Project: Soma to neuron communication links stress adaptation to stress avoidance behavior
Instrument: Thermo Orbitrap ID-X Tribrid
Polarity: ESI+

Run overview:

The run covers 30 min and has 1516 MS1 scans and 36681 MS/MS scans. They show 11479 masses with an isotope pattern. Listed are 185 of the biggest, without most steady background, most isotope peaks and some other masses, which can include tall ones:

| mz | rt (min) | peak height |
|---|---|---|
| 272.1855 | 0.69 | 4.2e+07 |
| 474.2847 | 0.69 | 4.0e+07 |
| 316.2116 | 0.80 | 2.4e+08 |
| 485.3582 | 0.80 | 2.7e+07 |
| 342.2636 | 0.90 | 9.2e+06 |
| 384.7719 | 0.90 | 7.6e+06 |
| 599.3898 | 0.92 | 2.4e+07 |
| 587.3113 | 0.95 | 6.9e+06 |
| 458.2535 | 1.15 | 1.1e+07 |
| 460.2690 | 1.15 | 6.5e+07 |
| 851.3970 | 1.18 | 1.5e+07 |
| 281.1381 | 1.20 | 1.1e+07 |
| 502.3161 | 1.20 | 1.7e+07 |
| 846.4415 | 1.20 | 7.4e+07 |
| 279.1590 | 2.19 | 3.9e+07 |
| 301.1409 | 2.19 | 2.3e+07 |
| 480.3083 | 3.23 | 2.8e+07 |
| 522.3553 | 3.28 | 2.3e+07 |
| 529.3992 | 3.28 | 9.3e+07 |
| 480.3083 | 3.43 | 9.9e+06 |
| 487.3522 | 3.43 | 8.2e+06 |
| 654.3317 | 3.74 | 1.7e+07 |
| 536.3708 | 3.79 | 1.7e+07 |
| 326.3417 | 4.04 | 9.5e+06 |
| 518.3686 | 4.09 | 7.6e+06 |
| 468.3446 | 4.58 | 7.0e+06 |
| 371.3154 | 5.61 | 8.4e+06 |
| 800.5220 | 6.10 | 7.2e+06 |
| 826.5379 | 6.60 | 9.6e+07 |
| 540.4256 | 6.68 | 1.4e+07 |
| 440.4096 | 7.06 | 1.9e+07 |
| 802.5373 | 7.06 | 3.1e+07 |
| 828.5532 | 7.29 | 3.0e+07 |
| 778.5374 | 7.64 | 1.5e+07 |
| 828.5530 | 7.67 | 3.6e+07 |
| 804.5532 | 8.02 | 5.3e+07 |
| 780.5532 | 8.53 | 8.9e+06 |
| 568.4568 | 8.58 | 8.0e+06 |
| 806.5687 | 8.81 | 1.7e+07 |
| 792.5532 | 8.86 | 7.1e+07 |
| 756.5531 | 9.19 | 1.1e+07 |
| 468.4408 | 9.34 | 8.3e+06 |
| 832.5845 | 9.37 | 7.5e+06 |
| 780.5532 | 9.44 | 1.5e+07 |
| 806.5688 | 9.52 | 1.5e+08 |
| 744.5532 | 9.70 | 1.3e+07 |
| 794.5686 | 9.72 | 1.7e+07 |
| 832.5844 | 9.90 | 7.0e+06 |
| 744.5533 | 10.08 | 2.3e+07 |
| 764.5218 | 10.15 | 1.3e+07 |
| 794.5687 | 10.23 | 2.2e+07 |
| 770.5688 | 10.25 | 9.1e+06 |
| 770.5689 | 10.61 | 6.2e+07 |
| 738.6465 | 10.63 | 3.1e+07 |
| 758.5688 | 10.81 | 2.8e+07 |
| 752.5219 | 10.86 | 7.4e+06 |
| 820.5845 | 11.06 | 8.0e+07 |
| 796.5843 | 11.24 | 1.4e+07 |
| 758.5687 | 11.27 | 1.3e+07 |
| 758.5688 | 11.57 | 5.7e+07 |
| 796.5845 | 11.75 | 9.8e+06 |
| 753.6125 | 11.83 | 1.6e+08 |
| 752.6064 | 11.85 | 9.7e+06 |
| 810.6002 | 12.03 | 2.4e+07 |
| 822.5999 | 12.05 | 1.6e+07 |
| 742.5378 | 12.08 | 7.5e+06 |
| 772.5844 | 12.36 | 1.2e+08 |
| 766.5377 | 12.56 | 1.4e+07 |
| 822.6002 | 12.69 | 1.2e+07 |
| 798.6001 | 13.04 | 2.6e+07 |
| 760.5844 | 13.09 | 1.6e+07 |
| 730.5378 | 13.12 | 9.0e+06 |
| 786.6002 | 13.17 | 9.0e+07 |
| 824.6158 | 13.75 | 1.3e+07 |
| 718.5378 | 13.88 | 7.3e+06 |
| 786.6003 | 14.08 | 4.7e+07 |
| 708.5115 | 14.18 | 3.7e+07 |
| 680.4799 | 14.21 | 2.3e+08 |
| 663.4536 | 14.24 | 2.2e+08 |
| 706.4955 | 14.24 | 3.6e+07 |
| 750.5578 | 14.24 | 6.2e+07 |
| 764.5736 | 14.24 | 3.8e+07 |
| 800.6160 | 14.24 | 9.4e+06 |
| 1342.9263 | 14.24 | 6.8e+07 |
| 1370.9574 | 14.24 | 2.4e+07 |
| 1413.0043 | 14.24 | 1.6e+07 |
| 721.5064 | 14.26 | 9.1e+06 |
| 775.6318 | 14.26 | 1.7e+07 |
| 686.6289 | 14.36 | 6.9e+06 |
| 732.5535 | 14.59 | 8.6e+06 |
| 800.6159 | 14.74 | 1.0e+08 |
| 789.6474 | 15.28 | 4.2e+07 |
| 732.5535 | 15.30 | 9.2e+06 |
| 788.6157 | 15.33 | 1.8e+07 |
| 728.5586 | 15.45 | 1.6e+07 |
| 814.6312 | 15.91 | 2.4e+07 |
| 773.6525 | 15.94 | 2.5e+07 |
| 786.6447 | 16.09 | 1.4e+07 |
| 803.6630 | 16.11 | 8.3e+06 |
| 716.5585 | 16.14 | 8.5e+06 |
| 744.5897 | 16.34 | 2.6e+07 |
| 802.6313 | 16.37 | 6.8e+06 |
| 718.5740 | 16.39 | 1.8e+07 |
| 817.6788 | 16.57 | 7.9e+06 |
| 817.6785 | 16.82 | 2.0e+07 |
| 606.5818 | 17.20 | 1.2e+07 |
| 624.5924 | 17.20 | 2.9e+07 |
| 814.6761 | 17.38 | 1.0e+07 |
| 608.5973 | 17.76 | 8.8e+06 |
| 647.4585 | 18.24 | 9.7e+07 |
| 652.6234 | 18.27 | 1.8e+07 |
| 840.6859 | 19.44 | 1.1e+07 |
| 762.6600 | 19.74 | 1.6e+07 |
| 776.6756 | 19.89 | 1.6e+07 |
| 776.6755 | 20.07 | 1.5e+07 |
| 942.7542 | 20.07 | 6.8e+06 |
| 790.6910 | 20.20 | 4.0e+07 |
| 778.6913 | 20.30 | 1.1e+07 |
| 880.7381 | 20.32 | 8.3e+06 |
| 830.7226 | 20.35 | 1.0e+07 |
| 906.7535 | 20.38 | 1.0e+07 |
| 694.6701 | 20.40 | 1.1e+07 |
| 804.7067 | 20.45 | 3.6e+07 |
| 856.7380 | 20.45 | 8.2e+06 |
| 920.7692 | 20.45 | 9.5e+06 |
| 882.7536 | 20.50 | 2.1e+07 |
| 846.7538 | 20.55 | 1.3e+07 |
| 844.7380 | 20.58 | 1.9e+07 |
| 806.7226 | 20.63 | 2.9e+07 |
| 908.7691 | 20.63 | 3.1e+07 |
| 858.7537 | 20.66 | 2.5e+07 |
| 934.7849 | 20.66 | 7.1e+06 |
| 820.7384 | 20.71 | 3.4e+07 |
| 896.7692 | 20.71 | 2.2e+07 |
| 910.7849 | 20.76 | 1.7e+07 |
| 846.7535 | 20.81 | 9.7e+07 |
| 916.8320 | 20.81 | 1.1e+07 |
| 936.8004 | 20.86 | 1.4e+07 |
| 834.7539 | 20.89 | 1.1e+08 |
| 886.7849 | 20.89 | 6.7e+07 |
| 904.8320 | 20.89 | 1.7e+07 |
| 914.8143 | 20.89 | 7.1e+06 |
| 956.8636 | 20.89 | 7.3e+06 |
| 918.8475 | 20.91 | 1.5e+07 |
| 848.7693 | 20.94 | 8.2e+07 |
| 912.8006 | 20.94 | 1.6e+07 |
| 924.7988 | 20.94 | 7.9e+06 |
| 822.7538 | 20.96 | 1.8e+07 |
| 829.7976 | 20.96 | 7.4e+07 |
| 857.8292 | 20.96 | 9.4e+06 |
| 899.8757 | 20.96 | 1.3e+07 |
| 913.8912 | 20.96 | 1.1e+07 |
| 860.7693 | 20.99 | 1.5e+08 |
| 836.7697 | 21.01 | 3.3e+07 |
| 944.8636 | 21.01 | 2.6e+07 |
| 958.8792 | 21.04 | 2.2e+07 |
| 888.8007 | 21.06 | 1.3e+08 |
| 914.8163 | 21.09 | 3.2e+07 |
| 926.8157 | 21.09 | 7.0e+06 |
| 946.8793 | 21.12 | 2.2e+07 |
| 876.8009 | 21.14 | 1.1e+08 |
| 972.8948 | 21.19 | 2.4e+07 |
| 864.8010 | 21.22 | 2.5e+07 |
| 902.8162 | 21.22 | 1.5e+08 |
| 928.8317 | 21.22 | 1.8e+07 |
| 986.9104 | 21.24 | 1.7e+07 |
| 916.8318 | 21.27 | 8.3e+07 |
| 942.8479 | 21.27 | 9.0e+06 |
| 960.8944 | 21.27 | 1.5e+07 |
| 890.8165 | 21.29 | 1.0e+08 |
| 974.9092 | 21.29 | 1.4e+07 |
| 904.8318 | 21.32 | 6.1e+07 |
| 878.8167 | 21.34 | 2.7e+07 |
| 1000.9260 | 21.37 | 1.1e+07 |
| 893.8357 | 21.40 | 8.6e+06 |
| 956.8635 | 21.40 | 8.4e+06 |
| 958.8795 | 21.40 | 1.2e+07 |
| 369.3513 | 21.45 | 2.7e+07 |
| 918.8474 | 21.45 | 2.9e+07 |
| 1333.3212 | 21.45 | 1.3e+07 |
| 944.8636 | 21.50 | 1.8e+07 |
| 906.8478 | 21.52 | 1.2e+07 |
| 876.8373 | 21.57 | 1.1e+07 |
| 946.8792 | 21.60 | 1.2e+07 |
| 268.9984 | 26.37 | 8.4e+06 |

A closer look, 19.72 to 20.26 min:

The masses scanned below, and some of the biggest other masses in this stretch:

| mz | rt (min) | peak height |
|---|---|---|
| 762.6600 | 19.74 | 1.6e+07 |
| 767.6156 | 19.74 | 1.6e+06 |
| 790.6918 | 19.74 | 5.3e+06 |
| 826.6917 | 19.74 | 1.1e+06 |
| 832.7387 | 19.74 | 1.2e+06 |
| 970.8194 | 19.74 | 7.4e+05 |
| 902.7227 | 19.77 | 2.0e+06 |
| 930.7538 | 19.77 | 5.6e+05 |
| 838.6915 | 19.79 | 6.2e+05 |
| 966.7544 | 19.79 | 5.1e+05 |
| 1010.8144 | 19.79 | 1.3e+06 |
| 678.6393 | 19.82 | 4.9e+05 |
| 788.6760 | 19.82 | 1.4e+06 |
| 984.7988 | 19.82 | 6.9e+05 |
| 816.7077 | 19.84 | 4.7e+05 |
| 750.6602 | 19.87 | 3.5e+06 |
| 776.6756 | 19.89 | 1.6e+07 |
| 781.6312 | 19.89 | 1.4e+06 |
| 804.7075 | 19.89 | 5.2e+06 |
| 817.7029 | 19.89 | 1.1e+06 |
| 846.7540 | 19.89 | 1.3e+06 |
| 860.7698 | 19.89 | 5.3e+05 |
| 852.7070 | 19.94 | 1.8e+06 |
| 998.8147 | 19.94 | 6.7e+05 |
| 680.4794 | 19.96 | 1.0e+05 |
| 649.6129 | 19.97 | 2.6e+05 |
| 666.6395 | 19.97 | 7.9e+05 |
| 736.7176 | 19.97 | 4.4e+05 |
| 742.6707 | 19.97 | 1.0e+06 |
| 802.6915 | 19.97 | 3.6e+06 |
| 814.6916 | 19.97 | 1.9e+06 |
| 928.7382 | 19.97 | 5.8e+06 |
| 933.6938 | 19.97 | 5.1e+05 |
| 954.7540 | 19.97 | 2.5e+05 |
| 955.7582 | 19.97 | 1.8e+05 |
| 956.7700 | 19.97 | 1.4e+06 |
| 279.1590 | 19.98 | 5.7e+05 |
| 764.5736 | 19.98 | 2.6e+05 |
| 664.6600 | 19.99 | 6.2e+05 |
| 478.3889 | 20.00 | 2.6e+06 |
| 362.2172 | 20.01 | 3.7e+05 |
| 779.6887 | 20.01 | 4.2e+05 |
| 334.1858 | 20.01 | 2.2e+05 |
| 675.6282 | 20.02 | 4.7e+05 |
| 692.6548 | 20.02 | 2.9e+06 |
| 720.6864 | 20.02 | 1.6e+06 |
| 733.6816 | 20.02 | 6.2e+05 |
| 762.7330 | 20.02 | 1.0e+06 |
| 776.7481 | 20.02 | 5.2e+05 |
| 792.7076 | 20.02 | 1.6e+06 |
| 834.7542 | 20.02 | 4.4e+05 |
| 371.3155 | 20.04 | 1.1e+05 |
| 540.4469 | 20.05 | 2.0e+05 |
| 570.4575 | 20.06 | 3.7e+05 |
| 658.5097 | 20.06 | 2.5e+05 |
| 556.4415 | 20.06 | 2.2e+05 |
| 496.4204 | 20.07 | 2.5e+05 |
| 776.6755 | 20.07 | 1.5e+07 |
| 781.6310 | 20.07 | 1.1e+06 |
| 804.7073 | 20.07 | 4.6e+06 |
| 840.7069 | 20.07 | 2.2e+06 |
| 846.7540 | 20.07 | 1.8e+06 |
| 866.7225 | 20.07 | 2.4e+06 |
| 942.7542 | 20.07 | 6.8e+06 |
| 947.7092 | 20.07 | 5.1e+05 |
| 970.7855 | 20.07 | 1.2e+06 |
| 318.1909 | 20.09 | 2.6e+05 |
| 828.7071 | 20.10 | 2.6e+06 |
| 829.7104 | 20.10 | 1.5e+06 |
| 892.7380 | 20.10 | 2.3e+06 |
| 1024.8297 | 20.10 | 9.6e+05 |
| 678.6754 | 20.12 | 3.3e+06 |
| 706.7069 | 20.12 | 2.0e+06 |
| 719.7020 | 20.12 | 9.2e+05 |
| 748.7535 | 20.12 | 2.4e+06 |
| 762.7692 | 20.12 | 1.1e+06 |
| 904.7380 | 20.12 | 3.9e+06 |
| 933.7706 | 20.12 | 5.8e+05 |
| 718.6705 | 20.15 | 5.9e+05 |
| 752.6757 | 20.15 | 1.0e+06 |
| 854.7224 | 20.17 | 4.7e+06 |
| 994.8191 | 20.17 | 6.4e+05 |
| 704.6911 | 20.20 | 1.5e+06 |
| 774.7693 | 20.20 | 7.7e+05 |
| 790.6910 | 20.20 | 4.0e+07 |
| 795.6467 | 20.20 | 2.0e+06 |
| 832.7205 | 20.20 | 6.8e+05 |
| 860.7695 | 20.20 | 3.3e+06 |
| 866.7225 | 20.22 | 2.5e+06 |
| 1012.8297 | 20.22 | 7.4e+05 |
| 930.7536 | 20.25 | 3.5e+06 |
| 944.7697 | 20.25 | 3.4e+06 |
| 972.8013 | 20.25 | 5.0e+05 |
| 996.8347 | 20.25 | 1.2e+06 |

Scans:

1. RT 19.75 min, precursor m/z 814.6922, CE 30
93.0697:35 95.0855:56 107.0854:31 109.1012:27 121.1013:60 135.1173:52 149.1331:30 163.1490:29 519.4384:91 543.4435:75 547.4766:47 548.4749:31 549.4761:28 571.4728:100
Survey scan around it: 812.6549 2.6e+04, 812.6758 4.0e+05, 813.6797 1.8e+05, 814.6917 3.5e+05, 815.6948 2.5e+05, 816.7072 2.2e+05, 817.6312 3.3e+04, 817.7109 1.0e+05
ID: Composition C51H92NO6+; not identified further. Estimated probability 0.99. Class: Glycerolipids.
Annotated peaks: 93.0697 = C7H9+; 95.0855 = C7H11+; 107.0854 = C8H11+; 109.1012 = C8H13+; 121.1013 = C9H13+; 135.1173 = C10H15+; 149.1331 = C11H17+; 519.4384 = C33H59O4+

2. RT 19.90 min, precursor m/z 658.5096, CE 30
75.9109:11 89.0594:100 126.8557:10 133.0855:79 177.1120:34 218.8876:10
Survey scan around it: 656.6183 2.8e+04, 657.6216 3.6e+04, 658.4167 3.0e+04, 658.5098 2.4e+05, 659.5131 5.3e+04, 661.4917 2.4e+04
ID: Ion C33H72NO11+, likely [M+NH4]+ of C33H68O11; structure open. Estimated probability 0.77.
Candidates for C33H68O11 [M+NH4]+, with the chance of each: C13-Alcohol-10-ethoxylate, CCCCCCCCCCCCCOCCOCCOCCOCCOCCOCCOCCOCCOCCOCCO: 23%; CCCCCCCCCCCC(C)OCCOCCOCCOCCOCCOCCOCCOCCOCCOCCO: 20%; CC(C)CCCCCCCCCCOCCOCCOCCOCCOCCOCCOCCOCCOCCOCCO: 5%; other: 52%
Annotated peaks: 89.0594 = C4H9O2+; 133.0855 = C6H13O3+; 177.1120 = C8H17O4+

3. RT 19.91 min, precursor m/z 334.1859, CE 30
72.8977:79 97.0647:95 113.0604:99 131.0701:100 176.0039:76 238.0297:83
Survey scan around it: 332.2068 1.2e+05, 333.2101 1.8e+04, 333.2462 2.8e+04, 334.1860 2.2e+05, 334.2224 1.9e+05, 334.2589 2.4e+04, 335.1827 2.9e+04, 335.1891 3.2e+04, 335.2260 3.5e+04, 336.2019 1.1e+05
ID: Best ion formula, uncertain: C15H28NO7+. This scan alone may not settle the call. Estimated probability 0.88.
Annotated peaks: 97.0647 = C6H9O+; 113.0604 = C6H9O2+; 131.0701 = C6H11O3+

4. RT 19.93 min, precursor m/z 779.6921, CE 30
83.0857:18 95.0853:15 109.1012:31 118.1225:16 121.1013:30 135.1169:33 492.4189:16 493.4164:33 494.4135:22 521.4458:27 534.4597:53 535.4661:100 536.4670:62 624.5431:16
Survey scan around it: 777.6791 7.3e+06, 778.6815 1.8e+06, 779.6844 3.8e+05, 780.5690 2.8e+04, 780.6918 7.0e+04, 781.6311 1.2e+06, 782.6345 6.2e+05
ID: Best ion formula, uncertain: C48H92NO6+. The selected precursor is its M+1 isotope peak.

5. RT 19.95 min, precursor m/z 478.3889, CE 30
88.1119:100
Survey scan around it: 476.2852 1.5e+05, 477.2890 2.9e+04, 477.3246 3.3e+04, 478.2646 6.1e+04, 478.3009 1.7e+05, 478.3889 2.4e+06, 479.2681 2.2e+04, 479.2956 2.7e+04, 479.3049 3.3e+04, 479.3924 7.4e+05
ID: Composition C29H52NO4+; not identified further. Estimated probability 0.97.
Annotated peaks: 88.1119 = C5H14N+

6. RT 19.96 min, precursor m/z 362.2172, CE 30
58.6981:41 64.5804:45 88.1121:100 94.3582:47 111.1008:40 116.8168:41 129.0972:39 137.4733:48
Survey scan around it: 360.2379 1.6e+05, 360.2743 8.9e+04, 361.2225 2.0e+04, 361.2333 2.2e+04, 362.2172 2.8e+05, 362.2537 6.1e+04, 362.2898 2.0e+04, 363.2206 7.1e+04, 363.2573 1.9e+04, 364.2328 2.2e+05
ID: Best ion formula, uncertain: C17H32NO7+. This scan alone may not settle the call. Much of the strong signal is not assigned to this ion.

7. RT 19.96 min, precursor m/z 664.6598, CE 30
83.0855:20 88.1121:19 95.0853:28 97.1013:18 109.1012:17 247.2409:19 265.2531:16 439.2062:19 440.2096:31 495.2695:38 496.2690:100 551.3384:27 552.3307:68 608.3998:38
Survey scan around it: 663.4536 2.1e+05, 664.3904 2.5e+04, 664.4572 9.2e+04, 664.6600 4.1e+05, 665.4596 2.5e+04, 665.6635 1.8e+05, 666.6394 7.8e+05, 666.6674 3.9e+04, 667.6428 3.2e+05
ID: Best ion formula, uncertain: C43H86NO3+. This scan alone may not settle the call. Much of the strong signal is not assigned to this ion.

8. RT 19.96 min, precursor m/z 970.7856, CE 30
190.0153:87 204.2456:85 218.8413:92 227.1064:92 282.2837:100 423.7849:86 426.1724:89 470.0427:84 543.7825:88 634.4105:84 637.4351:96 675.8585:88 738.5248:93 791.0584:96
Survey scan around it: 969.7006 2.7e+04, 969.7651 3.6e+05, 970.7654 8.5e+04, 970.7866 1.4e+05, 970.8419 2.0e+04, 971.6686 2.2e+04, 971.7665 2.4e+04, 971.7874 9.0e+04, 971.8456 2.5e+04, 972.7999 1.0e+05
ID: Best ion formula, uncertain: C63H104NO6+. Much of the strong signal is not assigned to this ion.

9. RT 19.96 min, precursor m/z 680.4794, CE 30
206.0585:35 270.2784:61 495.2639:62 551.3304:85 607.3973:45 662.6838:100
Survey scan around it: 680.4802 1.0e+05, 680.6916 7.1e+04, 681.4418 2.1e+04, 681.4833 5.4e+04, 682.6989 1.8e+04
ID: Best ion formula, uncertain: C42H67NO4P+.

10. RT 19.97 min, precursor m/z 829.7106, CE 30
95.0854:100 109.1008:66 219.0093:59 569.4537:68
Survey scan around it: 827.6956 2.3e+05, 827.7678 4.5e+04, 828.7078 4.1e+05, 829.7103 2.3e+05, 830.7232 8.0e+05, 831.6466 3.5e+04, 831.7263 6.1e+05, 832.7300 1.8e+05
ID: Best ion formula, uncertain: C52H94NO6+.

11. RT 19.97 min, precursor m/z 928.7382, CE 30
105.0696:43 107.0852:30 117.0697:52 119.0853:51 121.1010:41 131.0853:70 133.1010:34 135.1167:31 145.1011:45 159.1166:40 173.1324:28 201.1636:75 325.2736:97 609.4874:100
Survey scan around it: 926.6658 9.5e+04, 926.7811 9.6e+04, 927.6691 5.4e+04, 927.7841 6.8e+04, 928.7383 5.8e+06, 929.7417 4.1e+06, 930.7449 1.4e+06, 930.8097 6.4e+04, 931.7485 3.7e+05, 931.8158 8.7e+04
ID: Lipid: TG 57:11 (C60H94O6, [M+NH4]+). Only the total of carbons and double bonds is known.
Annotated peaks: 105.0696 = C8H9+; 107.0852 = C8H11+; 117.0697 = C9H9+; 119.0853 = C9H11+; 121.1010 = C9H13+; 131.0853 = C10H11+; 133.1010 = C10H13+; 135.1167 = C10H15+; 145.1011 = C11H13+; 159.1166 = C12H15+; 173.1324 = C13H17+; 201.1636 = C15H21+; 325.2736 = C20H37O3+; 609.4874 = C40H65O4+

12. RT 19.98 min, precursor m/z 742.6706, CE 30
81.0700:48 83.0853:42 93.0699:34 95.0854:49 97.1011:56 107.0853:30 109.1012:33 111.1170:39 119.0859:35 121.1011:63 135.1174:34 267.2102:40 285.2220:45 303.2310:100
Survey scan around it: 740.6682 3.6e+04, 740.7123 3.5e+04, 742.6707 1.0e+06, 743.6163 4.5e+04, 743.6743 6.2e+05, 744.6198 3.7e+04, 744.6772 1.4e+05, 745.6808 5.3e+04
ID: Ion C48H88NO4+, likely [M+NH4]+ of C48H84O4; structure open. Estimated probability 0.84.
Annotated peaks: 81.0700 = C6H9+; 83.0853 = C6H11+; 93.0699 = C7H9+; 95.0854 = C7H11+; 97.1011 = C7H13+; 107.0853 = C8H11+; 109.1012 = C8H13+; 111.1170 = C8H15+; 119.0859 = C9H11+; 121.1011 = C9H13+; 135.1174 = C10H15+; 267.2102 = C20H27+; 303.2310 = C20H31O2+

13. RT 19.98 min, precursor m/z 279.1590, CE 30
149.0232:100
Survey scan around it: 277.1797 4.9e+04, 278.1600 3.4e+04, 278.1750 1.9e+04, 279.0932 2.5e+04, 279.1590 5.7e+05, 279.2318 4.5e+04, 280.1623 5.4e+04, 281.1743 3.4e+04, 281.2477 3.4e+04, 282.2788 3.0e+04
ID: Composition C16H23O4+; not identified further. This scan alone may not settle the call. Estimated probability 0.98.
Candidates for C16H22O4 [M+H]+, with the chance of each: Dibutyl phthalate, CCCCOC(=O)c1ccccc1C(=O)OCCCC: 23%; Octyl hydrogen phthalate, CCCCCCCCOC(=O)c1ccccc1C(=O)O: 5%; Diisobutyl phthalate, CC(C)COC(=O)c1ccccc1C(=O)OCC(C)C: 4%; other: 68%
Annotated peaks: 149.0232 = C8H5O3+

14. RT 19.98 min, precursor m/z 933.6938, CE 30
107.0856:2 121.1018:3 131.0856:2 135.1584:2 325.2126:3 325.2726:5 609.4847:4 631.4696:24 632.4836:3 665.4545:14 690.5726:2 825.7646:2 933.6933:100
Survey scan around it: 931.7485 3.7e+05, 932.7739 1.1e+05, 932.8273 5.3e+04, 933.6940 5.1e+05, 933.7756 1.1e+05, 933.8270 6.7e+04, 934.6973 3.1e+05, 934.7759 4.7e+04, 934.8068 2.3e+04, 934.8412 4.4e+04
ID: Elutes with scan 11, and together they fit one molecule, C60H94O6, as [M+NH4]+ there and [M+Na]+ here. So this ion is probably C60H94NaO6+.
Annotated peaks: 107.0856 = C8H11+; 121.1018 = C9H13+; 131.0856 = C10H11+; 325.2126 = C20H30NaO2+; 325.2726 = C20H37O3+; 609.4847 = C38H66NaO4+; 933.6933 = C60H94NaO6+ (precursor)

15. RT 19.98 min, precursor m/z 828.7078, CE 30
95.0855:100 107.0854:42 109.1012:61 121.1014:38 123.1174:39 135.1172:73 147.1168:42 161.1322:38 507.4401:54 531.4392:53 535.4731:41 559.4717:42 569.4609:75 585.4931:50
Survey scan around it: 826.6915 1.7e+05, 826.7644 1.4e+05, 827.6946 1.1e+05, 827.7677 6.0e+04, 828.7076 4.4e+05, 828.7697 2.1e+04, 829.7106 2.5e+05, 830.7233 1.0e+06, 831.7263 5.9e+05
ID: Composition C52H94NO6+; not identified further. Estimated probability 1.00. Class: Glycerolipids.
Annotated peaks: 95.0855 = C7H11+; 107.0854 = C8H11+; 109.1012 = C8H13+; 121.1014 = C9H13+; 123.1174 = C9H15+; 135.1172 = C10H15+; 147.1168 = C11H15+; 161.1322 = C12H17+; 507.4401 = C32H59O4+; 531.4392 = C34H59O4+; 535.4731 = C37H61NO+•; 559.4717 = C36H63O4+

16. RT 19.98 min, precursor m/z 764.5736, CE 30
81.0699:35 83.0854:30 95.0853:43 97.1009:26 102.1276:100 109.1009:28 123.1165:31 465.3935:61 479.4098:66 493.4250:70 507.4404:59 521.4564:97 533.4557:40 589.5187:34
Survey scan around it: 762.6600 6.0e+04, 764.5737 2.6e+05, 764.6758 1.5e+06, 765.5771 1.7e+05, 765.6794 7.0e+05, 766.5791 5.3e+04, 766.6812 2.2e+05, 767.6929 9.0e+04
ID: Low-mass fragments fit 123.1165 C9H15+, 109.1009 C8H13+, 102.1276 C6H16N+, 97.1009 C7H13+, 95.0853 C7H11+, 83.0854 C6H11+, 81.0699 C6H9+. The spectrum may be mixed.

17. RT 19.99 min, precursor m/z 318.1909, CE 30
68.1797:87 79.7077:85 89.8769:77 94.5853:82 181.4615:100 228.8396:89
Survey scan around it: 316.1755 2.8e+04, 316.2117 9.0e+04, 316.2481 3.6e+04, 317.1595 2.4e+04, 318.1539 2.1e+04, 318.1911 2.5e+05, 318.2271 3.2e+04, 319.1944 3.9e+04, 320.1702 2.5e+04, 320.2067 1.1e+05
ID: Best ion formula, uncertain: C15H28NO6+. This scan alone may not settle the call. Much of the strong signal is not assigned to this ion.

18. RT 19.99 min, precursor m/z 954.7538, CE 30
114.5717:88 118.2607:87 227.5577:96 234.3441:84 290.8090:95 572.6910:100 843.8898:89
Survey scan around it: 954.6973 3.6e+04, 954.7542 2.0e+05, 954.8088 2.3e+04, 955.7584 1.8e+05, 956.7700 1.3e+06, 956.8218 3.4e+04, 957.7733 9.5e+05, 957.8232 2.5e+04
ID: Best ion formula, uncertain: C62H100NO6+. This scan alone may not settle the call. Much of the strong signal is not assigned to this ion.

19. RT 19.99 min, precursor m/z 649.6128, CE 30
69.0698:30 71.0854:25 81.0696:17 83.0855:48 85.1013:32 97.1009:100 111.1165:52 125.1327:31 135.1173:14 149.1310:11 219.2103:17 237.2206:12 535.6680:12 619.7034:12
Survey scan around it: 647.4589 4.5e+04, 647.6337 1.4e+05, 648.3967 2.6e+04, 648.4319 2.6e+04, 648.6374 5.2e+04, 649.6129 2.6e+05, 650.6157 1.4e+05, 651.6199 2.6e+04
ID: Best ion formula, uncertain: C42H81O4+. Estimated probability 0.80.
Annotated peaks: 69.0698 = C5H9+; 71.0854 = C5H11+; 81.0696 = C6H9+; 83.0855 = C6H11+; 85.1013 = C6H13+; 97.1009 = C7H13+; 111.1165 = C8H15+; 125.1327 = C9H17+; 135.1173 = C10H15+; 219.2103 = C16H27+; 237.2206 = C16H29O+

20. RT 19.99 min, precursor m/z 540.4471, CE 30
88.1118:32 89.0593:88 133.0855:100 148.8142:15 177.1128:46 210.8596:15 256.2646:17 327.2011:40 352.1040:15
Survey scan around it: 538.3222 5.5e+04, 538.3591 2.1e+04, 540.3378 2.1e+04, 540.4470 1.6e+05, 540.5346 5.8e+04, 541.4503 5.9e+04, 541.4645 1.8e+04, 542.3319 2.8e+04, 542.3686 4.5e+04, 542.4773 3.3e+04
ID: Composition C28H62NO8+; not identified further. Estimated probability 0.98. Class: Organooxygen compounds.
Annotated peaks: 327.2011 = C14H31O8+

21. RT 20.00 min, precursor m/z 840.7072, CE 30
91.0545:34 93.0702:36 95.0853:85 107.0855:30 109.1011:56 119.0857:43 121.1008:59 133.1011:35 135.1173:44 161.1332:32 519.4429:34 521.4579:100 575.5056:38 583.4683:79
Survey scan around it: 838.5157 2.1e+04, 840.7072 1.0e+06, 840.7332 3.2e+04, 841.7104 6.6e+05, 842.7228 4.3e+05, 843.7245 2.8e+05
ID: Composition C53H94NO6+; not identified further. Estimated probability 1.00. Class: Glycerolipids.
Annotated peaks: 91.0545 = C7H7+; 93.0702 = C7H9+; 95.0853 = C7H11+; 107.0855 = C8H11+; 109.1011 = C8H13+; 119.0857 = C9H11+; 121.1008 = C9H13+; 133.1011 = C10H13+; 135.1173 = C10H15+; 161.1332 = C12H17+; 519.4429 = C36H57NO+•; 521.4579 = C36H59NO+•; 575.5056 = C40H65NO+•

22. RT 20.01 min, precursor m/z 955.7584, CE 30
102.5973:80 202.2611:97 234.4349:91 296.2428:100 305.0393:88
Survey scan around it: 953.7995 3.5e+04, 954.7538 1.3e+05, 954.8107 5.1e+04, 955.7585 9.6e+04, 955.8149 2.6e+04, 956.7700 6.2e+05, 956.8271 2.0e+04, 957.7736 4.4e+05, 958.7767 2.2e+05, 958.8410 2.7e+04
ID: Best ion formula, uncertain: C62H100NO6+. The selected precursor is its M+1 isotope peak.

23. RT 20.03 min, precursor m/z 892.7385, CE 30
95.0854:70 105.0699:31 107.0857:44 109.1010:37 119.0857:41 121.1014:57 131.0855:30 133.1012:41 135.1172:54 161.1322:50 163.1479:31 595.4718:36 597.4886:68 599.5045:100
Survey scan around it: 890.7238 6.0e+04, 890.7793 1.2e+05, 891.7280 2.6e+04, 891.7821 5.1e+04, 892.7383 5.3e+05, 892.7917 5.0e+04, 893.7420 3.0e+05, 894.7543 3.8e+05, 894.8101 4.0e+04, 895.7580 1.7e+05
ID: Composition C57H98NO6+; not identified further. Estimated probability 0.99.
Annotated peaks: 95.0854 = C7H11+; 105.0699 = C8H9+; 107.0857 = C8H11+; 109.1010 = C8H13+; 119.0857 = C9H11+; 121.1014 = C9H13+; 131.0855 = C10H11+; 133.1012 = C10H13+; 135.1172 = C10H15+; 161.1322 = C12H17+; 163.1479 = C12H19+; 595.4718 = C39H63O4+; 599.5045 = C42H65NO+•

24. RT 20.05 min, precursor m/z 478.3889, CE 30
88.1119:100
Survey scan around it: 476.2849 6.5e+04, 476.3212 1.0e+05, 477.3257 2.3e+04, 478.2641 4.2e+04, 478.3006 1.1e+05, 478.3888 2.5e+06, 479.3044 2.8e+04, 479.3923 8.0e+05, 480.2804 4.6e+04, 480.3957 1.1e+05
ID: Composition C29H52NO4+; not identified further. Estimated probability 0.94. Class: Steroids and steroid derivatives.
Annotated peaks: 88.1119 = C5H14N+

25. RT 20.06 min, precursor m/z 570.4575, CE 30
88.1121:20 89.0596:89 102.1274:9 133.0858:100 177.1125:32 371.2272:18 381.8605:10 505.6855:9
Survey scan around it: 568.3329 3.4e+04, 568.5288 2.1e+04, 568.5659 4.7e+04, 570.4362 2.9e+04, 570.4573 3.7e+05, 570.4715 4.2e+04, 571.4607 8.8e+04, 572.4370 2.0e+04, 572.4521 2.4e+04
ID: Composition C29H64NO9+; not identified further. Estimated probability 0.97.
Annotated peaks: 89.0596 = C4H9O2+; 133.0858 = C6H13O3+; 177.1125 = C8H17O4+; 371.2272 = C16H35O9+

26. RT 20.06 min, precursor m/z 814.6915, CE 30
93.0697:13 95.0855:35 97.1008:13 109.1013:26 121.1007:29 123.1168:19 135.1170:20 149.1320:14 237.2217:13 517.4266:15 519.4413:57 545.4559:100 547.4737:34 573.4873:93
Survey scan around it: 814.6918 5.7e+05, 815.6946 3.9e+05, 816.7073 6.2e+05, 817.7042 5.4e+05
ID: Best ion formula, uncertain: C51H92NO6+.
Annotated peaks: 93.0697 = C7H9+; 95.0855 = C7H11+; 97.1008 = C7H13+; 109.1013 = C8H13+; 121.1007 = C9H13+; 123.1168 = C9H15+; 135.1170 = C10H15+; 149.1320 = C11H17+; 237.2217 = C16H29O+; 519.4413 = C33H59O4+; 545.4559 = C35H61O4+; 573.4873 = C37H65O4+

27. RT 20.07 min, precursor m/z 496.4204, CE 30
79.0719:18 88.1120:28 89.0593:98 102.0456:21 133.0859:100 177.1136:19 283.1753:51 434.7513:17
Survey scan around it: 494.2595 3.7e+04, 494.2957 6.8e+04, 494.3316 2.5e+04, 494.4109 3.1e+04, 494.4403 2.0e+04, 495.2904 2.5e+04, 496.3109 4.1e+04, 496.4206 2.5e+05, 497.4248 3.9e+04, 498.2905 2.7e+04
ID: Composition C26H58NO7+; not identified further. Estimated probability 0.92.
Annotated peaks: 102.0456 = C8H6+•; 283.1753 = C12H27O7+

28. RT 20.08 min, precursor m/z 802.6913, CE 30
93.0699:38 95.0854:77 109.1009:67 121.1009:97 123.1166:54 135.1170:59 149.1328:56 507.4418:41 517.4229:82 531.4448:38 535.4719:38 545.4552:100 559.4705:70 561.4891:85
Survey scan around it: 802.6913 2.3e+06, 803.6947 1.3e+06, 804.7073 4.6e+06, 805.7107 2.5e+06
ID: Composition C50H92NO6+; not identified further. Estimated probability 0.99. Class: Glycerolipids.
Annotated peaks: 93.0699 = C7H9+; 95.0854 = C7H11+; 109.1009 = C8H13+; 121.1009 = C9H13+; 123.1166 = C9H15+; 135.1170 = C10H15+; 149.1328 = C11H17+; 517.4229 = C33H57O4+; 535.4719 = C34H63O4+; 545.4552 = C35H61O4+; 559.4705 = C36H63O4+

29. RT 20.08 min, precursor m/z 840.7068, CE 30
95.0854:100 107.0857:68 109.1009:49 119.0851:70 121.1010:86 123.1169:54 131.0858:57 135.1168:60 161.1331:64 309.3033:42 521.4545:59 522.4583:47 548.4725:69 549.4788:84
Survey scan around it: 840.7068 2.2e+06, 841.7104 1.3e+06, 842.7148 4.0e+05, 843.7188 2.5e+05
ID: Ion C53H94NO6+, likely [M+NH4]+ of C53H90O6; structure open. Estimated probability 1.00. Class: Glycerolipids.
Annotated peaks: 95.0854 = C7H11+; 107.0857 = C8H11+; 109.1009 = C8H13+; 119.0851 = C9H11+; 121.1010 = C9H13+; 123.1169 = C9H15+; 131.0858 = C10H11+; 135.1168 = C10H15+; 161.1331 = C12H17+; 521.4545 = C33H61O4+

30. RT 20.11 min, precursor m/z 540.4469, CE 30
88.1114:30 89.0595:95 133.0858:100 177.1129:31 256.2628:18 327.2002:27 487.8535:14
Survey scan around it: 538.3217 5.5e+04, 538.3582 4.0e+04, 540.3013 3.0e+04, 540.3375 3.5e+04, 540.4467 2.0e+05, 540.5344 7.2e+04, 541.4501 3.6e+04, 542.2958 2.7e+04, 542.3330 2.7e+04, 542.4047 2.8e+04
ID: Composition C28H62NO8+; not identified further. Estimated probability 0.98. Class: Organooxygen compounds.
Annotated peaks: 256.2628 = C16H34NO+; 327.2002 = C14H31O8+

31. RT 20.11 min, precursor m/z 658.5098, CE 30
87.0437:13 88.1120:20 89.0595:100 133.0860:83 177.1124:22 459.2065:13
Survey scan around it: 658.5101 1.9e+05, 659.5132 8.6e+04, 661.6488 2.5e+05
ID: Composition C33H72NO11+; not identified further. Estimated probability 0.97. Class: Organooxygen compounds.
Annotated peaks: 87.0437 = C4H7O2+; 89.0595 = C4H9O2+; 133.0860 = C6H13O3+; 177.1124 = C8H17O4+

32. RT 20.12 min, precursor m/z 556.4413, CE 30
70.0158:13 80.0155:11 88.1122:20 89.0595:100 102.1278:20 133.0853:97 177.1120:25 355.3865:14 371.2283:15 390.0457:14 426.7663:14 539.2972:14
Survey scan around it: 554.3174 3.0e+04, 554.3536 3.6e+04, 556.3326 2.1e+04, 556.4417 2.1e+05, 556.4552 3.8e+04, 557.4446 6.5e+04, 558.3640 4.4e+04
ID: Composition C28H62NO9+; not identified further. Estimated probability 1.00.
Annotated peaks: 89.0595 = C4H9O2+; 133.0853 = C6H13O3+; 177.1120 = C8H17O4+

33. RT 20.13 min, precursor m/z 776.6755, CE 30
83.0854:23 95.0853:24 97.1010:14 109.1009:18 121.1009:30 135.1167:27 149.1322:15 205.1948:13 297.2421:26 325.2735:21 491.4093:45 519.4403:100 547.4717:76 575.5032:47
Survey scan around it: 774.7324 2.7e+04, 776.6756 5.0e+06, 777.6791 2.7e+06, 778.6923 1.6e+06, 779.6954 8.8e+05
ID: triacylglycerol; TG 45:3; C48H86O6; [M+NH4]+.
Annotated peaks: 83.0854 = C6H11+; 95.0853 = C7H11+; 97.1010 = C7H13+; 109.1009 = C8H13+; 121.1009 = C9H13+; 135.1167 = C10H15+; 149.1322 = C11H17+; 205.1948 = C15H25+; 297.2421 = C18H33O3+; 325.2735 = C20H37O3+; 491.4093 = C31H55O4+; 519.4403 = C33H59O4+; 547.4717 = C35H63O4+; 575.5032 = C37H67O4+

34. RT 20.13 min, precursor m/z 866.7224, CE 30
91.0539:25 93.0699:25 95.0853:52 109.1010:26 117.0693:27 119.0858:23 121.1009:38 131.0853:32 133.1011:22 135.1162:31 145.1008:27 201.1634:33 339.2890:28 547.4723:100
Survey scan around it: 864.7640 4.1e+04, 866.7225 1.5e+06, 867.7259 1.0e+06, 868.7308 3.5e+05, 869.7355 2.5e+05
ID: Ion C55H96NO6+, likely [M+NH4]+ of C55H92O6; structure open. Estimated probability 0.97.
Annotated peaks: 91.0539 = C7H7+; 93.0699 = C7H9+; 95.0853 = C7H11+; 109.1010 = C8H13+; 117.0693 = C9H9+; 119.0858 = C9H11+; 121.1009 = C9H13+; 131.0853 = C10H11+; 133.1011 = C10H13+; 135.1162 = C10H15+; 145.1008 = C11H13+; 201.1634 = C15H21+; 339.2890 = C21H39O3+; 547.4723 = C35H63O4+

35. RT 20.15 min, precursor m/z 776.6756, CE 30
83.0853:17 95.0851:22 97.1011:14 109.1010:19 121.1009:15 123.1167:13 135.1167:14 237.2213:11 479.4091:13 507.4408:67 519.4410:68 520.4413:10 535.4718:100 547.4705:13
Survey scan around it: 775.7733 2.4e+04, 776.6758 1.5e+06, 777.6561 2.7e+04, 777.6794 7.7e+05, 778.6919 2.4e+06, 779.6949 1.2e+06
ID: triacylglycerol; TG 45:3; C48H86O6; [M+NH4]+. Only the total of carbons and double bonds is known.
Annotated peaks: 83.0853 = C6H11+; 95.0851 = C7H11+; 97.1011 = C7H13+; 109.1010 = C8H13+; 121.1009 = C9H13+; 123.1167 = C9H15+; 135.1167 = C10H15+; 237.2213 = C16H29O+; 479.4091 = C30H55O4+; 507.4408 = C32H59O4+; 519.4410 = C33H59O4+; 535.4718 = C34H63O4+; 547.4705 = C35H63O4+

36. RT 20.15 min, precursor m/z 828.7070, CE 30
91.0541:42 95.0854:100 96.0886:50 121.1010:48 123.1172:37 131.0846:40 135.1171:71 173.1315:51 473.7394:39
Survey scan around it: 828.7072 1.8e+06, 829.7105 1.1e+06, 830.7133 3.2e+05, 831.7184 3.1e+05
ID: Best ion formula, uncertain: C52H94NO6+.
Annotated peaks: 91.0541 = C7H7+; 95.0854 = C7H11+; 121.1010 = C9H13+; 123.1172 = C9H15+; 131.0846 = C10H11+; 135.1171 = C10H15+; 173.1315 = C13H17+

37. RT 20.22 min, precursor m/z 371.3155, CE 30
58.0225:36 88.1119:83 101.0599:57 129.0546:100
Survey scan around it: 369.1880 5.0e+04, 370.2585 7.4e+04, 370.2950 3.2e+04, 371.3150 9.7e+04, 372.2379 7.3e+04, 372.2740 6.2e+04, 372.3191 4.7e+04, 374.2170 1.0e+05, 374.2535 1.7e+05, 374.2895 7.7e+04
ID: Best ion formula, uncertain: C22H43O4+. Estimated probability 0.89.
Annotated peaks: 101.0599 = C5H9O2+; 129.0546 = C6H9O3+

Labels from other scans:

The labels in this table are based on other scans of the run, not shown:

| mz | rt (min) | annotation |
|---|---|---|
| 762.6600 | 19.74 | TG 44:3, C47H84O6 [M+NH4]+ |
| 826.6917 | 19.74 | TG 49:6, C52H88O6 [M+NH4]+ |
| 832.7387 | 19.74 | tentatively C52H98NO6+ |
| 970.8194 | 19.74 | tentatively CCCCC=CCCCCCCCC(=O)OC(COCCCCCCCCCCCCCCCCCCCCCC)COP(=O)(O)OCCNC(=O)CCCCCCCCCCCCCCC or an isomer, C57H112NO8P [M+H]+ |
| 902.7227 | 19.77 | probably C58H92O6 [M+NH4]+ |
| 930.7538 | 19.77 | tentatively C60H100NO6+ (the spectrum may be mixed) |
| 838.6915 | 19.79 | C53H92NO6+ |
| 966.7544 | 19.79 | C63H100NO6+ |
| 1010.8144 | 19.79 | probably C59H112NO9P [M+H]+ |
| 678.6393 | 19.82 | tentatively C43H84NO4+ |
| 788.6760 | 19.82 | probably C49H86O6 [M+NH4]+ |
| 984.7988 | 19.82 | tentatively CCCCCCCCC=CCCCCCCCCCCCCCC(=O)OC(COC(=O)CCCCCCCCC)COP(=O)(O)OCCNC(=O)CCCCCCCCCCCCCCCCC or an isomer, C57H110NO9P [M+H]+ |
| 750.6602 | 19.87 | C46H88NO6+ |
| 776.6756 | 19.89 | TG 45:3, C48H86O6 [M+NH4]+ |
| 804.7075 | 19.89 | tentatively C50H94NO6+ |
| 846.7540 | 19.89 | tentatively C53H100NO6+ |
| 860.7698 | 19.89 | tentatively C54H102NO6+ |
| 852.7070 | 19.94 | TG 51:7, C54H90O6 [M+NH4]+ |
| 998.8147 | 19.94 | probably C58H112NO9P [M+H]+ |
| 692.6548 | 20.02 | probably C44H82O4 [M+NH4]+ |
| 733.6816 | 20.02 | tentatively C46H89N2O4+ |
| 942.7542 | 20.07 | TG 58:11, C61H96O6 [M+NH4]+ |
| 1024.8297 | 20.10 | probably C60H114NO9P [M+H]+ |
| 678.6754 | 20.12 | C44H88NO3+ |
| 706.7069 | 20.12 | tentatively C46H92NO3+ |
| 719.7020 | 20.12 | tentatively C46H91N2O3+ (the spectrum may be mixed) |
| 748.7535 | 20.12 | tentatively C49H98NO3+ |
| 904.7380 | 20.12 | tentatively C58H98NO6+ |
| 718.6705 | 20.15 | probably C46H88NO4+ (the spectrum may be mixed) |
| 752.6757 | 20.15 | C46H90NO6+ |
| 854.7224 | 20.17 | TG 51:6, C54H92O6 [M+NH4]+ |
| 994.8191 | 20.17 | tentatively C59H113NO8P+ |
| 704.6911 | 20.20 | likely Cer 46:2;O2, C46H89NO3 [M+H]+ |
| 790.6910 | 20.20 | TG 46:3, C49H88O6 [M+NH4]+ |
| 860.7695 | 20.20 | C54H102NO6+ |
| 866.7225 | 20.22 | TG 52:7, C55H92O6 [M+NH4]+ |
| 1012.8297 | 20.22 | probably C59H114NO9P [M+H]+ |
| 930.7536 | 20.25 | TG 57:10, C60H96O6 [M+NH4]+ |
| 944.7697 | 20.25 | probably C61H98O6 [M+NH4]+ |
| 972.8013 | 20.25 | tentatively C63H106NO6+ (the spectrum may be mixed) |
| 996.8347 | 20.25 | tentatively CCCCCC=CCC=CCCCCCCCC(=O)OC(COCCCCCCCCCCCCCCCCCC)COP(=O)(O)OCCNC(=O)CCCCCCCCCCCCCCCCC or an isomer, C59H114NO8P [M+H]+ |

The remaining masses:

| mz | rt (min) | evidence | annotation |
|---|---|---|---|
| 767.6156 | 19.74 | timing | probably [M+Na]+ of the molecule that gives 762.6600 (TG 44:3) |
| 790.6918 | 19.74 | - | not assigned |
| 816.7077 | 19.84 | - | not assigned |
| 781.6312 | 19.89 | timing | probably [M+Na]+ of the molecule that gives 776.6756 (TG 45:3) |
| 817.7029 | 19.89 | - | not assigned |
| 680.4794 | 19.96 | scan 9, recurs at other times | tentatively C42H67NO4P+ (perhaps background, or a peak's tail) |
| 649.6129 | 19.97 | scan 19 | tentatively C42H81O4+ |
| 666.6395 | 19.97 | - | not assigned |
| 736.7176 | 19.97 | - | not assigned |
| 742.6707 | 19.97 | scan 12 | probably C48H84O4 [M+NH4]+ |
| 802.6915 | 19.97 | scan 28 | C50H92NO6+ |
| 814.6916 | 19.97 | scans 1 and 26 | C51H92NO6+ |
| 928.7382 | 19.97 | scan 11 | TG 57:11, C60H94O6 [M+NH4]+ |
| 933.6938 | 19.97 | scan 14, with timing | probably [M+Na]+ of the molecule that gives 928.7382 (TG 57:11) |
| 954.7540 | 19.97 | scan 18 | tentatively C62H100NO6+ (the spectrum may be mixed) |
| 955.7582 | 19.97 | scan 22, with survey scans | probably an isotope peak of 954.7540 |
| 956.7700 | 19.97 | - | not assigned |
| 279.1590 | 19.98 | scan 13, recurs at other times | probably C16H23O4+ (perhaps background, or a peak's tail) |
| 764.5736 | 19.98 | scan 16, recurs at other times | not assigned (perhaps background, or a peak's tail) |
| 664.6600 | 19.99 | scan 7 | tentatively C43H86NO3+ (the spectrum may be mixed) |
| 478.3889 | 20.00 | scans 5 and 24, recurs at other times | C29H52NO4+ (perhaps background, or a peak's tail) |
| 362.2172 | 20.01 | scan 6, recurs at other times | tentatively C17H32NO7+ (the spectrum may be mixed) (perhaps background, or a peak's tail) |
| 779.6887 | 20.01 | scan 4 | perhaps an isotope peak of C48H92NO6+ |
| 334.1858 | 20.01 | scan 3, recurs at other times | tentatively C15H28NO7+ (perhaps background, or a peak's tail) |
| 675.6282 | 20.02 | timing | probably [M+H]+ of the molecule that gives 692.6548 (C44H82O4) |
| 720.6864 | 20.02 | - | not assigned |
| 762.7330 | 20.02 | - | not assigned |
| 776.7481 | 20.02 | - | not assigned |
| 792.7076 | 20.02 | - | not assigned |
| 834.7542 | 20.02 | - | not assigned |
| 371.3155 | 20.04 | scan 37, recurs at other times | tentatively C22H43O4+ (perhaps background, or a peak's tail) |
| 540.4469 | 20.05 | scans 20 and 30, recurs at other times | C28H62NO8+ (perhaps background, or a peak's tail) |
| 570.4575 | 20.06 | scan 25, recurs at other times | C29H64NO9+ (perhaps background, or a peak's tail) |
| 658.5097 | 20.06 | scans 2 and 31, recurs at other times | probably C33H68O11 [M+NH4]+ (perhaps background, or a peak's tail) |
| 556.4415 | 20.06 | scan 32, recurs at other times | C28H62NO9+ (perhaps background, or a peak's tail) |
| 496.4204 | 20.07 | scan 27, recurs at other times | C26H58NO7+ (perhaps background, or a peak's tail) |
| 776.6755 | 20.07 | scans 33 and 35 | TG 45:3, C48H86O6 [M+NH4]+ |
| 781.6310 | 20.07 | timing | probably [M+Na]+ of the molecule that gives 776.6755 (TG 45:3) |
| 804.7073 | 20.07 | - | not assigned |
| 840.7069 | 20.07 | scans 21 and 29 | probably C53H90O6 [M+NH4]+ |
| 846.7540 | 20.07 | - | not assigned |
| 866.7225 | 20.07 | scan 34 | probably C55H92O6 [M+NH4]+ |
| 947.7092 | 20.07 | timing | probably [M+Na]+ of the molecule that gives 942.7542 (TG 58:11) |
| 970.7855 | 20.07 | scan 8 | tentatively C63H104NO6+ (the spectrum may be mixed) |
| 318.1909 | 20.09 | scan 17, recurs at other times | tentatively C15H28NO6+ (the spectrum may be mixed) (perhaps background, or a peak's tail) |
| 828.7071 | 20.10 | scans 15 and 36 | C52H94NO6+ |
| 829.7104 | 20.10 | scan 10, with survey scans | probably an isotope peak of 828.7071 |
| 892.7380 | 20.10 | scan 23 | C57H98NO6+ |
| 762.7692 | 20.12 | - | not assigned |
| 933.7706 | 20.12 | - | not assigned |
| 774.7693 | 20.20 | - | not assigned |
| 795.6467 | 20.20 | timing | probably [M+Na]+ of the molecule that gives 790.6910 (TG 46:3) |
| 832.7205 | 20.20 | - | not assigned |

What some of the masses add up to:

- At 19.74 min, 2 masses probably come from one molecule, TG 44:3 (C47H84O6): 762.6600 [M+NH4]+ and 767.6156 [M+Na]+.
- At 19.89 min, 2 masses probably come from one molecule, TG 45:3 (C48H86O6): 776.6756 [M+NH4]+ and 781.6312 [M+Na]+.
- At 19.97 min, 2 masses probably come from one molecule, TG 57:11 (C60H94O6): 928.7382 [M+NH4]+ and 933.6938 [M+Na]+.
- At 20.02 min, 2 masses probably come from one molecule, C44H82O4: 692.6548 [M+NH4]+ and 675.6282 [M+H]+.
- At 20.07 min, 2 masses probably come from one molecule, TG 45:3 (C48H86O6): 776.6755 [M+NH4]+ and 781.6310 [M+Na]+.
- At 20.07 min, 2 masses probably come from one molecule, TG 58:11 (C61H96O6): 942.7542 [M+NH4]+ and 947.7092 [M+Na]+.
- At 20.20 min, 2 masses probably come from one molecule, TG 46:3 (C49H88O6): 790.6910 [M+NH4]+ and 795.6467 [M+Na]+.